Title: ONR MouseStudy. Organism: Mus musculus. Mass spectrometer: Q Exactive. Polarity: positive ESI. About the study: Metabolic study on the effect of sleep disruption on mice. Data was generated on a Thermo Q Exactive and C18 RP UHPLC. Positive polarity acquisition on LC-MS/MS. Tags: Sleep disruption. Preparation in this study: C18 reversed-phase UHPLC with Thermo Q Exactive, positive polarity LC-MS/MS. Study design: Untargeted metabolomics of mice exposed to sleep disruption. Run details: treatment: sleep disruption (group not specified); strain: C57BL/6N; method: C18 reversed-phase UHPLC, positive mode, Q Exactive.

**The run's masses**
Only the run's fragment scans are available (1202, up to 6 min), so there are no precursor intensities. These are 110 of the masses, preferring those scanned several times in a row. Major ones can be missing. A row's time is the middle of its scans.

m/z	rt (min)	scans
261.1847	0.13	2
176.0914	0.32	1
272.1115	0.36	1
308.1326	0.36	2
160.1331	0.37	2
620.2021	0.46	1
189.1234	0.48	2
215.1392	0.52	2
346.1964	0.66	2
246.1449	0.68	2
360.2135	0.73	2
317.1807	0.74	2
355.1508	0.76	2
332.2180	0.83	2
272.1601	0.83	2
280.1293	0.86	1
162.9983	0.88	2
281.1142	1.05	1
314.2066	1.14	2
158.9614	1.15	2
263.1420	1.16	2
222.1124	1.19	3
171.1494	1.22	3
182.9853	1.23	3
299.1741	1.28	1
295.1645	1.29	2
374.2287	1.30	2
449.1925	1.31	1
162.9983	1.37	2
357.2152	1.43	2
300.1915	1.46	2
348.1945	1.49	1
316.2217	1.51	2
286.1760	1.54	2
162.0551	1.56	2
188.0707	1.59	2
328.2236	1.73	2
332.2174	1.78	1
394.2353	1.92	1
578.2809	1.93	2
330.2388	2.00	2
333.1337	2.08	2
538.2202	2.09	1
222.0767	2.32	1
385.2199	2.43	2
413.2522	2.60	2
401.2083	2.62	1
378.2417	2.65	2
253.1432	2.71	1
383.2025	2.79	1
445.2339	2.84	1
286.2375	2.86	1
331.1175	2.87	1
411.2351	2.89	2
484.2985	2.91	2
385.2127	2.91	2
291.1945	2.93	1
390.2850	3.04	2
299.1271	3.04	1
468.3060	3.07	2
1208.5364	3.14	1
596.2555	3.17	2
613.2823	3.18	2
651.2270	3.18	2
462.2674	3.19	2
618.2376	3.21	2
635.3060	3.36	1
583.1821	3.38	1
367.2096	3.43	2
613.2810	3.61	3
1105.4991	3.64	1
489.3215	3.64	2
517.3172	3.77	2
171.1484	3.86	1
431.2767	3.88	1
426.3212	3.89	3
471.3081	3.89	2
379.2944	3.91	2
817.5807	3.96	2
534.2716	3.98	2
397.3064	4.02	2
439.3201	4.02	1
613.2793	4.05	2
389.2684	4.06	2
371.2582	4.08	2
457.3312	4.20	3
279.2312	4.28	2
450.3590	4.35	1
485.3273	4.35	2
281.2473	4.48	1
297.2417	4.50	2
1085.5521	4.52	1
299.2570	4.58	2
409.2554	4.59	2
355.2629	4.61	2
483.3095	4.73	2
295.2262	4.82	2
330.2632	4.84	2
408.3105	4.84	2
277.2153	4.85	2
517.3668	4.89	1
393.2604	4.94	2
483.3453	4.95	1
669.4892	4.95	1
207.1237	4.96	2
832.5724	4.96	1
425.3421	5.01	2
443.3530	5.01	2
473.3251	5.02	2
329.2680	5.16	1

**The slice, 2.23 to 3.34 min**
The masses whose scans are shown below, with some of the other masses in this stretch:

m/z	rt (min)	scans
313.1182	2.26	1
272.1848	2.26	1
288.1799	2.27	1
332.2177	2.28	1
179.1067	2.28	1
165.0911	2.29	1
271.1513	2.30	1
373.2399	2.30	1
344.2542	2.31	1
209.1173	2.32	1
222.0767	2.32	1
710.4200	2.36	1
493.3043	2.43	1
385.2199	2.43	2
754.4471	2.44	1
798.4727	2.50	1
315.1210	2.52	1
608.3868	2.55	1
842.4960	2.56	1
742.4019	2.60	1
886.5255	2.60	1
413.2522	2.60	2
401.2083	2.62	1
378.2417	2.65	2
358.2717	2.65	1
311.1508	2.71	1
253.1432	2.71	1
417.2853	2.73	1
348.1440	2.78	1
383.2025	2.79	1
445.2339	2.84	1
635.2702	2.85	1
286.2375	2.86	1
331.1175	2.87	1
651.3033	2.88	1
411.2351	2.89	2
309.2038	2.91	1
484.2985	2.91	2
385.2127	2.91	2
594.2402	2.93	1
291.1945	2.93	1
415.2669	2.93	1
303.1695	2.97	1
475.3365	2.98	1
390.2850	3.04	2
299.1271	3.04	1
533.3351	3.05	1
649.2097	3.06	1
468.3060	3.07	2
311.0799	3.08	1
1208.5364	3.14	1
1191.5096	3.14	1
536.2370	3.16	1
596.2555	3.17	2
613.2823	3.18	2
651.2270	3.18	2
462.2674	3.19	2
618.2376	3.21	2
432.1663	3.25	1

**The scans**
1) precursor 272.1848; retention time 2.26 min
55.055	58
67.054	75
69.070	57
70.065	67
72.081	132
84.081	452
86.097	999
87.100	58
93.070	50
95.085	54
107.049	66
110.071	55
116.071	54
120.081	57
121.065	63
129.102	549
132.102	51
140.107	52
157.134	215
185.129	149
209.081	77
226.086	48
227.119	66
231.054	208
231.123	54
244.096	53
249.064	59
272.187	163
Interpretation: Tentative composition C14H26NO4+. This scan alone may not settle the call.
Peaks:
  m/z 55.055 C4H7+
  m/z 67.054 C5H7+
  m/z 69.070 C5H9+
  m/z 70.065 C4H8N+
  m/z 72.081 C4H10N+
  m/z 84.081 C5H10N+
  m/z 86.097 C5H12N+
  m/z 93.070 C7H9+
  m/z 95.085 C7H11+
  m/z 107.049 C7H7O+
  m/z 116.071 C5H10NO2+
  m/z 120.081 C8H10N+
  m/z 121.065 C8H9O+
  m/z 132.102 C6H14NO2+
  m/z 140.107 C8H14NO+
  m/z 272.187 precursor

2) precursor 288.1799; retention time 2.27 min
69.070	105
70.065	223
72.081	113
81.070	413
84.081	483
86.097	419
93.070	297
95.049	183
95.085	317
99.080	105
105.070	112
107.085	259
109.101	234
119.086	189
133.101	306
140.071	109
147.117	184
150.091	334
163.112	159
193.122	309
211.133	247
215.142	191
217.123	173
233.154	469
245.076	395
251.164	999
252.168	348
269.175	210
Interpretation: Tentative composition C14H26NO5+.
Peaks:
  m/z 69.070 C5H9+
  m/z 81.070 C6H9+
  m/z 93.070 C7H9+
  m/z 95.049 C6H7O+
  m/z 95.085 C7H11+
  m/z 99.080 C6H11O+
  m/z 105.070 C8H9+
  m/z 107.085 C8H11+
  m/z 109.101 C8H13+
  m/z 119.086 C9H11+
  m/z 133.101 C10H13+
  m/z 147.117 C11H15+
  m/z 150.091 C9H12NO+
  m/z 163.112 C11H15O+
  m/z 193.122 C12H17O2+
  m/z 211.133 C12H19O3+ loss of C2H7NO2
  m/z 217.123 C14H17O2+

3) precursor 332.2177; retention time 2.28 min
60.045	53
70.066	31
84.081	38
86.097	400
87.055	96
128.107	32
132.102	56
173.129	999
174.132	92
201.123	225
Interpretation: C15H30N3O5+; most likely C15H29N3O5 as [M+H]+. No structure assigned. Class: Carboxylic acids and derivatives.
Peaks:
  m/z 60.045 C2H6NO+
  m/z 86.097 C5H12N+
  m/z 87.055 C3H7N2O+
  m/z 132.102 C6H14NO2+
  m/z 173.129 C8H17N2O2+
  m/z 201.123 C9H17N2O3+
Candidates for C15H29N3O5 [M+H]+, with the chance of each:
  0.16 Ser-Ile-Ile, CCC(C)C(NC(=O)C(NC(=O)C(N)CO)C(C)CC)C(=O)O
  0.10 Ser-Ile-Leu, CCC(C)C(NC(=O)C(N)CO)C(=O)NC(CC(C)C)C(=O)O
  0.04 Ser-Leu-Leu, CC(C)CC(NC(=O)C(CC(C)C)NC(=O)C(N)CO)C(=O)O
  0.04 Ser-Leu-Ile, CCC(C)C(NC(=O)C(CC(C)C)NC(=O)C(N)CO)C(=O)O
  0.66 other

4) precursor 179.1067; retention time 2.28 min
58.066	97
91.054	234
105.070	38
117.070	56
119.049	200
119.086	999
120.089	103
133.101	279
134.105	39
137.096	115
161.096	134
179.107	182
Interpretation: C11H15O2+; most likely C11H14O2 as [M+H]+. No structure assigned.
Peaks:
  m/z 91.054 C7H7+ loss of C4H8O2
  m/z 117.070 C9H9+ loss of C2H6O2
  m/z 119.049 C8H7O+ loss of C3H8O
  m/z 119.086 C9H11+ loss of C2H4O2
  m/z 133.101 C10H13+ loss of CH2O2
  m/z 137.096 C9H13O+ loss of C2H2O
  m/z 161.096 C11H13O+ loss of H2O
  m/z 179.107 precursor

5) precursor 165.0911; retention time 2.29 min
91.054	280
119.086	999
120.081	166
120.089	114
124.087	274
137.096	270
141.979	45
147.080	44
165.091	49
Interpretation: Losses from the precursor: CO to 137.096, CH2O2 to 119.086. Candidate ion formulas, none certain: C10H13O2+, score 0.92. If C10H13O2+: assigned ions: 147.080 C10H11O+, 137.096 C9H13O+, 119.086 C9H11+, 91.054 C7H7+.

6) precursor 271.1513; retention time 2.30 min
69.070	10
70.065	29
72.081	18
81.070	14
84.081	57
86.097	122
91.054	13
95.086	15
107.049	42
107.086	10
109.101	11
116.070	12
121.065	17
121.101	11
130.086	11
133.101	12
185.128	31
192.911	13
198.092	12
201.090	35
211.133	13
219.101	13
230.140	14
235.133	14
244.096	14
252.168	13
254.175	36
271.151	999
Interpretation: By mass alone: 133.101 C10H13+, 121.101 C9H13+, 109.101 C8H13+, 107.086 C8H11+, 95.086 C7H11+, 91.054 C7H7+, 86.097 C5H12N+, 84.081 C5H10N+, 81.070 C6H9+, 72.081 C4H10N+, 70.065 C4H8N+, 69.070 C5H9+. Possible markers: 86.097 (leucine or isoleucine immonium), 84.081 (lysine or pipecolate immonium), 70.065 (proline immonium). Candidate ion formulas, none certain: C8H24N4O4P+, score 0.24.

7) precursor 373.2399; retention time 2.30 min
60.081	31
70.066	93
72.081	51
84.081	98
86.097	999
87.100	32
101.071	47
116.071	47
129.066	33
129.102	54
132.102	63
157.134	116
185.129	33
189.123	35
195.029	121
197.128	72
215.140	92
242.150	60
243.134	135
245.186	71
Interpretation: By mass alone: 86.097 C5H12N+, 84.081 C5H10N+, 72.081 C4H10N+, 70.066 C4H8N+. Possible markers: 86.097 (leucine or isoleucine immonium).

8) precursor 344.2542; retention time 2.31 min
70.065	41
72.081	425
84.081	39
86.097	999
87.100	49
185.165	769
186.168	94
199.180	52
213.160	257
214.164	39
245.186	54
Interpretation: C17H34N3O4+; most likely C17H33N3O4 as [M+H]+. No structure assigned. Class: Polypeptides.
Peaks:
  m/z 70.065 C4H8N+
  m/z 72.081 C4H10N+
  m/z 86.097 C5H12N+
  m/z 185.165 C10H21N2O+
  m/z 199.180 C11H23N2O+
  m/z 213.160 C11H21N2O2+
  m/z 245.186 C12H25N2O3+ loss of C5H9NO
Candidates for C17H33N3O4 [M+H]+, with the chance of each:
  0.06 Val-Ile-Ile, CCC(C)C(NC(=O)C(NC(=O)C(N)C(C)C)C(C)CC)C(=O)O
  0.04 Val-Ile-Leu, CCC(C)C(NC(=O)C(N)C(C)C)C(=O)NC(CC(C)C)C(=O)O
  0.03 Val-Leu-Ile, CCC(C)C(NC(=O)C(CC(C)C)NC(=O)C(N)C(C)C)C(=O)O
  0.87 other

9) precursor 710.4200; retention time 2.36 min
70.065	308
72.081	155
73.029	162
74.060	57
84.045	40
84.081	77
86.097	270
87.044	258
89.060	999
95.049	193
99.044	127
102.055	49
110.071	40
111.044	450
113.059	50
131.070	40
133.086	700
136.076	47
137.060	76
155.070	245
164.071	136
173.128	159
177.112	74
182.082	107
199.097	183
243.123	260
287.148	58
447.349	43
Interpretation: By mass alone: 89.060 C4H9O2+, 87.044 C4H7O2+, 86.097 C5H12N+, 84.081 C5H10N+, 74.060 C3H8NO+, 73.029 C3H5O2+, 72.081 C4H10N+, 70.065 C4H8N+. Possible markers: 89.060 (polyethylene glycol unit), 86.097 (leucine or isoleucine immonium), 70.065 (proline immonium).

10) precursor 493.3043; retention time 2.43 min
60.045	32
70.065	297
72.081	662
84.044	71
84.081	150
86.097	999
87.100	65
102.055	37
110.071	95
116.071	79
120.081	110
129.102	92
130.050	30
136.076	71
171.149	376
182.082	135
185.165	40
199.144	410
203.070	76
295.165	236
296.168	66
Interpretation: C25H41N4O6+; most likely C25H40N4O6 as [M+H]+. No structure assigned.
Peaks:
  m/z 70.065 C4H8N+
  m/z 72.081 C4H10N+
  m/z 84.044 C4H6NO+
  m/z 84.081 C5H10N+
  m/z 86.097 C5H12N+
  m/z 110.071 C5H8N3+
  m/z 116.071 C5H10NO2+
  m/z 120.081 C8H10N+
  m/z 129.102 C6H13N2O+
  m/z 136.076 C8H10NO+
  m/z 171.149 C9H19N2O+
  m/z 182.082 C9H12NO3+
  m/z 199.144 C10H19N2O2+
  m/z 203.070 C12H11O3+
  m/z 295.165 C15H23N2O4+
Candidates for C25H40N4O6 [M+H]+, with the chance of each:
  0.13 CCC(C)C(NC(=O)C(NC(=O)C(N)C(C)C)C(C)C)C(=O)NC(Cc1ccc(O)cc1)C(=O)O (in silico)
  0.04 CC(C)CC(NC(=O)C(NC(=O)C(N)C(C)C)C(C)C)C(=O)NC(Cc1ccc(O)cc1)C(=O)O (in silico)
  0.83 other

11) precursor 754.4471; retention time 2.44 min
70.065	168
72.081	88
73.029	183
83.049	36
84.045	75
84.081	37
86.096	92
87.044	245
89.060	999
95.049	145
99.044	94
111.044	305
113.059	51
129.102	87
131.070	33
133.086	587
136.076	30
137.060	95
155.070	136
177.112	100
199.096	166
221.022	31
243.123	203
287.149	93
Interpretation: By mass alone: 89.060 C4H9O2+, 87.044 C4H7O2+, 86.096 C5H12N+, 84.045 C4H6NO+, 73.029 C3H5O2+, 72.081 C4H10N+, 70.065 C4H8N+. Possible markers: 89.060 (polyethylene glycol unit), 70.065 (proline immonium).

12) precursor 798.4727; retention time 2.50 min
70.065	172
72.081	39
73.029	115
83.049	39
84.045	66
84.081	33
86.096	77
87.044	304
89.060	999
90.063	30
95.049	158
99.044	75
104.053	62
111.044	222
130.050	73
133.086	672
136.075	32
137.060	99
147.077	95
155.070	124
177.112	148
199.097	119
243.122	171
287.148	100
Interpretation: By mass alone: 130.050 C5H8NO3+, 89.060 C4H9O2+, 87.044 C4H7O2+, 86.096 C5H12N+, 84.045 C4H6NO+, 73.029 C3H5O2+, 70.065 C4H8N+. Possible markers: 89.060 (polyethylene glycol unit), 70.065 (proline immonium).

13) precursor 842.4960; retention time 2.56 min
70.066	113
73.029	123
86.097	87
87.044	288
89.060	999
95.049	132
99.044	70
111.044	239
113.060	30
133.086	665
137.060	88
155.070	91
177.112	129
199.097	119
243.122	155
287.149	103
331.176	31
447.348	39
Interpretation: By mass alone: 89.060 C4H9O2+, 87.044 C4H7O2+, 86.097 C5H12N+, 73.029 C3H5O2+, 70.066 C4H8N+. Possible markers: 89.060 (polyethylene glycol unit).

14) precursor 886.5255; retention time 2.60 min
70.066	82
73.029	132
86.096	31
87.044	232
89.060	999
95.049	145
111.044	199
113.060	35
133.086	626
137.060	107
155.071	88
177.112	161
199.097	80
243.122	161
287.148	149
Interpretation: By mass alone: 89.060 C4H9O2+, 87.044 C4H7O2+, 73.029 C3H5O2+, 70.066 C4H8N+. Possible markers: 89.060 (polyethylene glycol unit).

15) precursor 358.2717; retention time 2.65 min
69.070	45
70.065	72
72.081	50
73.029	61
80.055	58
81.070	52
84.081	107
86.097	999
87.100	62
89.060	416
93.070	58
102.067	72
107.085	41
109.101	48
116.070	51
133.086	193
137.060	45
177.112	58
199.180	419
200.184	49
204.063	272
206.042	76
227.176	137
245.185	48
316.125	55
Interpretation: Tentatively Leu-Leu-Ile, CCC(C)C(NC(=O)C(CC(C)C)NC(=O)C(N)CC(C)C)C(=O)O or a related isomer (C18H35N3O4, [M+H]+).
Peaks:
  m/z 69.070 C5H9+
  m/z 70.065 C4H8N+
  m/z 72.081 C4H10N+
  m/z 73.029 C3H5O2+
  m/z 81.070 C6H9+
  m/z 84.081 C5H10N+
  m/z 86.097 C5H12N+
  m/z 93.070 C7H9+
  m/z 107.085 C8H11+
  m/z 109.101 C8H13+
  m/z 116.070 C5H10NO2+
  m/z 137.060 C8H9O2+
  m/z 199.180 C11H23N2O+
  m/z 227.176 C12H23N2O2+
  m/z 245.185 C12H25N2O3+

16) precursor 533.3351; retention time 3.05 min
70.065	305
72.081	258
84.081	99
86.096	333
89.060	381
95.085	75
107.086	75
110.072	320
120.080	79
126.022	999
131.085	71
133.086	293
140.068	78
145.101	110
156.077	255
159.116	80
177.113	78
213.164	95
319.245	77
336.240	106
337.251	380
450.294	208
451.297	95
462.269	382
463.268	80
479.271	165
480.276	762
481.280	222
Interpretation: By mass alone: 159.116 C12H15+, 145.101 C11H13+, 131.085 C10H11+, 120.080 C8H10N+, 107.086 C8H11+, 95.085 C7H11+, 89.060 C4H9O2+, 86.096 C5H12N+, 84.081 C5H10N+, 72.081 C4H10N+, 70.065 C4H8N+. Possible markers: 89.060 (polyethylene glycol unit), 86.096 (leucine or isoleucine immonium), 70.065 (proline immonium).

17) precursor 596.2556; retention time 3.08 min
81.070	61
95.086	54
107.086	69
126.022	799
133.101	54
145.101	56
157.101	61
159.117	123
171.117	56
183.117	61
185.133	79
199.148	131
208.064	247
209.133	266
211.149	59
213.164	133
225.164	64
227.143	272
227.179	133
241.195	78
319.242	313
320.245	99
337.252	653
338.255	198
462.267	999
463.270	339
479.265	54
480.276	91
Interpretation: Tentatively 3-Sulfocholyltaurine, CC(CCC(=O)NCCS(=O)(=O)O)C1CCC2C3C(O)CC4CC(OS(=O)(=O)O)CCC4(C)C3CC(O)C12C or a related isomer (C26H45NO10S2, [M+H]+).
Peaks:
  m/z 81.070 C6H9+
  m/z 95.086 C7H11+
  m/z 107.086 C8H11+
  m/z 126.022 C2H8NO3S+
  m/z 133.101 C10H13+
  m/z 145.101 C11H13+
  m/z 157.101 C12H13+
  m/z 159.117 C12H15+
  m/z 171.117 C13H15+
  m/z 183.117 C14H15+
  m/z 185.133 C14H17+
  m/z 199.148 C15H19+
  m/z 208.064 C7H14NO4S+
  m/z 209.133 C16H17+
  m/z 211.149 C16H19+
  m/z 213.164 C16H21+
  m/z 225.164 C17H21+
  m/z 227.143 C16H19O+
  m/z 227.179 C17H23+
  m/z 241.195 C18H25+
  m/z 319.242 C24H31+
  m/z 337.252 C24H33O+
  m/z 462.267 C22H40NO9+
Candidates for C26H45NO10S2 [M+H]+, with the chance of each:
  0.40 3-Sulfocholyltaurine, CC(CCC(=O)NCCS(=O)(=O)O)C1CCC2C3C(O)CC4CC(OS(=O)(=O)O)CCC4(C)C3CC(O)C12C
  0.13 CC(CCC(=O)NCCS(=O)(=O)O)C1CCC2C3C(OS(=O)(=O)O)CC4CC(O)CCC4(C)C3CC(O)C12C
  0.06 CC(CCC(=O)NCCS(=O)(=O)O)C1CCC2C3C(OS(=O)(=O)O)C(O)C4CC(O)CCC4(C)C3CCC12C
  0.41 other

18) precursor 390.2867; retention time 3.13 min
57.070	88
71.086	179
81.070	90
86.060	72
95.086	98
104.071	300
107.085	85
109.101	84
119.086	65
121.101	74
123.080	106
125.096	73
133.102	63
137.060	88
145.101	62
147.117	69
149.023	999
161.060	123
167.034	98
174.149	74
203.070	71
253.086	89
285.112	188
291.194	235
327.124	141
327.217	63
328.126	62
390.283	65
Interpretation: Tentative composition C20H40NO6+. This scan alone may not settle the call.
Peaks:
  m/z 57.070 C4H9+
  m/z 71.086 C5H11+
  m/z 81.070 C6H9+
  m/z 95.086 C7H11+
  m/z 107.085 C8H11+
  m/z 109.101 C8H13+
  m/z 119.086 C9H11+
  m/z 121.101 C9H13+
  m/z 123.080 C8H11O+
  m/z 125.096 C8H13O+
  m/z 133.102 C10H13+
  m/z 137.060 C8H9O2+
  m/z 145.101 C11H13+
  m/z 147.117 C11H15+
  m/z 149.023 C8H5O3+
  m/z 161.060 C10H9O2+
  m/z 167.034 C8H7O4+
  m/z 174.149 C9H20NO2+
  m/z 291.194 C18H27O3+
  m/z 327.217 C18H31O5+
  m/z 390.283 precursor

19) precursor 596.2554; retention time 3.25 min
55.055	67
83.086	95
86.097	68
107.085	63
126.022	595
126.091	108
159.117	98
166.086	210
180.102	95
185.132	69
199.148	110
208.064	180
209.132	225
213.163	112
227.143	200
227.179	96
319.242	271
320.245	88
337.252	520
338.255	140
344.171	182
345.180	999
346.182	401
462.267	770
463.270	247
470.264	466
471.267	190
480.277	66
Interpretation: Tentatively 3-Sulfocholyltaurine, CC(CCC(=O)NCCS(=O)(=O)O)C1CCC2C3C(O)CC4CC(OS(=O)(=O)O)CCC4(C)C3CC(O)C12C or a related isomer (C26H45NO10S2, [M+H]+).
Peaks:
  m/z 55.055 C4H7+
  m/z 83.086 C6H11+
  m/z 86.097 C5H12N+
  m/z 107.085 C8H11+
  m/z 126.022 C2H8NO3S+
  m/z 126.091 C7H12NO+
  m/z 159.117 C12H15+
  m/z 166.086 C9H12NO2+
  m/z 180.102 C10H14NO2+
  m/z 185.132 C14H17+
  m/z 199.148 C15H19+
  m/z 208.064 C7H14NO4S+
  m/z 209.132 C16H17+
  m/z 213.163 C16H21+
  m/z 227.143 C16H19O+
  m/z 227.179 C17H23+
  m/z 319.242 C24H31+
  m/z 337.252 C24H33O+
  m/z 462.267 C22H40NO9+
Candidates for C26H45NO10S2 [M+H]+, with the chance of each:
  0.14 3-Sulfocholyltaurine, CC(CCC(=O)NCCS(=O)(=O)O)C1CCC2C3C(O)CC4CC(OS(=O)(=O)O)CCC4(C)C3CC(O)C12C
  0.06 CC(CCC(=O)NCCS(=O)(=O)O)C1CCC2C3C(OS(=O)(=O)O)CC4CC(O)CCC4(C)C3CC(O)C12C
  0.03 CC(CCC(=O)NCCS(=O)(=O)O)C1CCC2C3C(OS(=O)(=O)O)C(O)C4CC(O)CCC4(C)C3CCC12C
  0.77 other

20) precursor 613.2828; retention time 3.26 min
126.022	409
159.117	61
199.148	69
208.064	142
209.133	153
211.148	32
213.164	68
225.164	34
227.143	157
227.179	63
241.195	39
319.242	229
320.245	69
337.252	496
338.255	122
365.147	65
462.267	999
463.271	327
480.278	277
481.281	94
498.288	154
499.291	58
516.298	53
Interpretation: Comes out with scan 17, and the two masses fit one molecule, C26H45NO10S2, as [M+H]+ there and [M+NH4]+ here. Tentatively 3-Sulfocholyltaurine, CC(CCC(=O)NCCS(=O)(=O)O)C1CCC2C3C(O)CC4CC(OS(=O)(=O)O)CCC4(C)C3CC(O)C12C or a related isomer (C26H45NO10S2, [M+NH4]+).
Peaks:
  m/z 126.022 C2H8NO3S+
  m/z 159.117 C12H15+
  m/z 199.148 C15H19+
  m/z 208.064 C7H14NO4S+
  m/z 213.164 C16H21+
  m/z 227.143 C16H19O+
  m/z 227.179 C17H23+
  m/z 365.147 C16H29O5S2+
  m/z 462.267 C22H40NO9+
  m/z 516.298 C26H46NO7S+ loss of H3NO3S
Candidates for C26H45NO10S2 [M+NH4]+, with the chance of each:
  0.28 3-Sulfocholyltaurine, CC(CCC(=O)NCCS(=O)(=O)O)C1CCC2C3C(O)CC4CC(OS(=O)(=O)O)CCC4(C)C3CC(O)C12C
  0.14 CC(CCC(=O)NCCS(=O)(=O)O)C1CCC2C3C(OS(=O)(=O)O)CC4CC(O)CCC4(C)C3CC(O)C12C
  0.03 CC(CCC(=O)NCCS(=O)(=O)O)C1CCC2C3C(O)CC4CC(O)CCC4(C)C3CC(OS(=O)(=O)O)C12C (in silico)
  0.55 other

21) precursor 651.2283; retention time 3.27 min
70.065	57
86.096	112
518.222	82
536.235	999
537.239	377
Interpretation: By mass alone: 86.096 C5H12N+, 70.065 C4H8N+.

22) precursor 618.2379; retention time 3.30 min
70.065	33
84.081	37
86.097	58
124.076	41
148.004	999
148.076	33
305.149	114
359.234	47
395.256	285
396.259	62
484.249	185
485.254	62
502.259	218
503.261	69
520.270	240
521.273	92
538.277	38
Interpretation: This mass peaks at the same time as that of scan 17, and together they fit one molecule, C26H45NO10S2, as [M+H]+ there and [M+Na]+ here. Going by this scan only: Tentatively CC(CCC(=O)NCCS(=O)(=O)O)C1CCC2C3C(OS(=O)(=O)O)C(O)C4CC(O)CCC4(C)C3CCC12C or a related isomer (C26H45NO10S2, [M+Na]+).
Peaks:
  m/z 86.097 C5H12N+
  m/z 124.076 C7H10NO+
  m/z 520.270 C26H43NNaO6S+ loss of H2O4S

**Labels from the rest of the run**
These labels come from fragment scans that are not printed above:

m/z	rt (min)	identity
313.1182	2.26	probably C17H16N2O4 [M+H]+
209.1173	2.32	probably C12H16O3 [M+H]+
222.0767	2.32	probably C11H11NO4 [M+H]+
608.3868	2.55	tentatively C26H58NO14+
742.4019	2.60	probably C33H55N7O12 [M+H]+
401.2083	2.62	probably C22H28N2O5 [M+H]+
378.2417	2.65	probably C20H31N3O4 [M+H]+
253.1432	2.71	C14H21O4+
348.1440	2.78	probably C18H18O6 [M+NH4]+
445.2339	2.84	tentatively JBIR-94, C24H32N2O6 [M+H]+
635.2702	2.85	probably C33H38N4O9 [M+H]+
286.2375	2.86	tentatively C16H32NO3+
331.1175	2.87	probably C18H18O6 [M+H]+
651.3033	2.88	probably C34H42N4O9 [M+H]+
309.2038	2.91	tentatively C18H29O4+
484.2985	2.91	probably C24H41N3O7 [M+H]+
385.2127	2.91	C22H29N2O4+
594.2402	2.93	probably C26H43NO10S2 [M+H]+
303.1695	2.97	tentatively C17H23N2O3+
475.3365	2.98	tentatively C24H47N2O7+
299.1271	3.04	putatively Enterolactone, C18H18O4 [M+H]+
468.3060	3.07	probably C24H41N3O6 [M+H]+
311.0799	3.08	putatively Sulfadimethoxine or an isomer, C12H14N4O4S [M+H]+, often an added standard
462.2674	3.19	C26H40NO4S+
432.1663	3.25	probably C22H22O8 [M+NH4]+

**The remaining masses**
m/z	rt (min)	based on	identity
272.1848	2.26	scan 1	tentatively C14H26NO4+
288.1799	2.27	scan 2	tentatively C14H26NO5+
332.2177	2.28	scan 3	probably C15H29N3O5 [M+H]+
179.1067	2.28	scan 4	probably C11H14O2 [M+H]+
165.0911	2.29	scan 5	unlabelled
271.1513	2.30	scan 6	unlabelled
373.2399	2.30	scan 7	unlabelled
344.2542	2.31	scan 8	probably C17H33N3O4 [M+H]+
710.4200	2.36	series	probably an ethoxylated polymer, one of a series 44.026 Da apart in neutral mass
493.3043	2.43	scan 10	probably C25H40N4O6 [M+H]+
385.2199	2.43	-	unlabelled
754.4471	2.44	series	probably an ethoxylated polymer, one of a series 44.026 Da apart in neutral mass
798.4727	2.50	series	probably an ethoxylated polymer, one of a series 44.026 Da apart in neutral mass
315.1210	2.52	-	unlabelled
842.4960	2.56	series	probably an ethoxylated polymer, one of a series 44.026 Da apart in neutral mass
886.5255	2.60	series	probably an ethoxylated polymer, one of a series 44.026 Da apart in neutral mass
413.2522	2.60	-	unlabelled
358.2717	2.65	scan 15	tentatively Leu-Leu-Ile or an isomer, C18H35N3O4 [M+H]+
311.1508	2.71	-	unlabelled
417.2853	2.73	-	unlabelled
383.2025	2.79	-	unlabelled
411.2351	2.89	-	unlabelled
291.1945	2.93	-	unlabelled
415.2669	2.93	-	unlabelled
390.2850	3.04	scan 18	tentatively C20H40NO6+
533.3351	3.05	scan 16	unlabelled
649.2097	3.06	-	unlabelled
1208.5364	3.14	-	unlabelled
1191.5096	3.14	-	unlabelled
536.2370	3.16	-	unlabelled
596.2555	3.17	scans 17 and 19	tentatively 3-Sulfocholyltaurine or an isomer, C26H45NO10S2 [M+H]+
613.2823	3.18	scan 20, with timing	probably [M+NH4]+ of the molecule that gives 596.2555 (tentatively 3-Sulfocholyltaurine or an isomer)
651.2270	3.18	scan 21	unlabelled
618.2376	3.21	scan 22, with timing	tentatively CC(CCC(=O)NCCS(=O)(=O)O)C1CCC2C3C(OS(=O)(=O)O)C(O)C4CC(O)CCC4(C)C3CCC12C or an isomer, C26H45NO10S2 [M+Na]+, though it may just be [M+Na]+ of the molecule that gives 596.2555 (tentatively 3-Sulfocholyltaurine or an isomer)

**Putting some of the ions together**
- At 3.17 min, 2 masses probably come from one molecule, tentatively 3-Sulfocholyltaurine or an isomer (C26H45NO10S2): 596.2555 [M+H]+ and 613.2823 [M+NH4]+.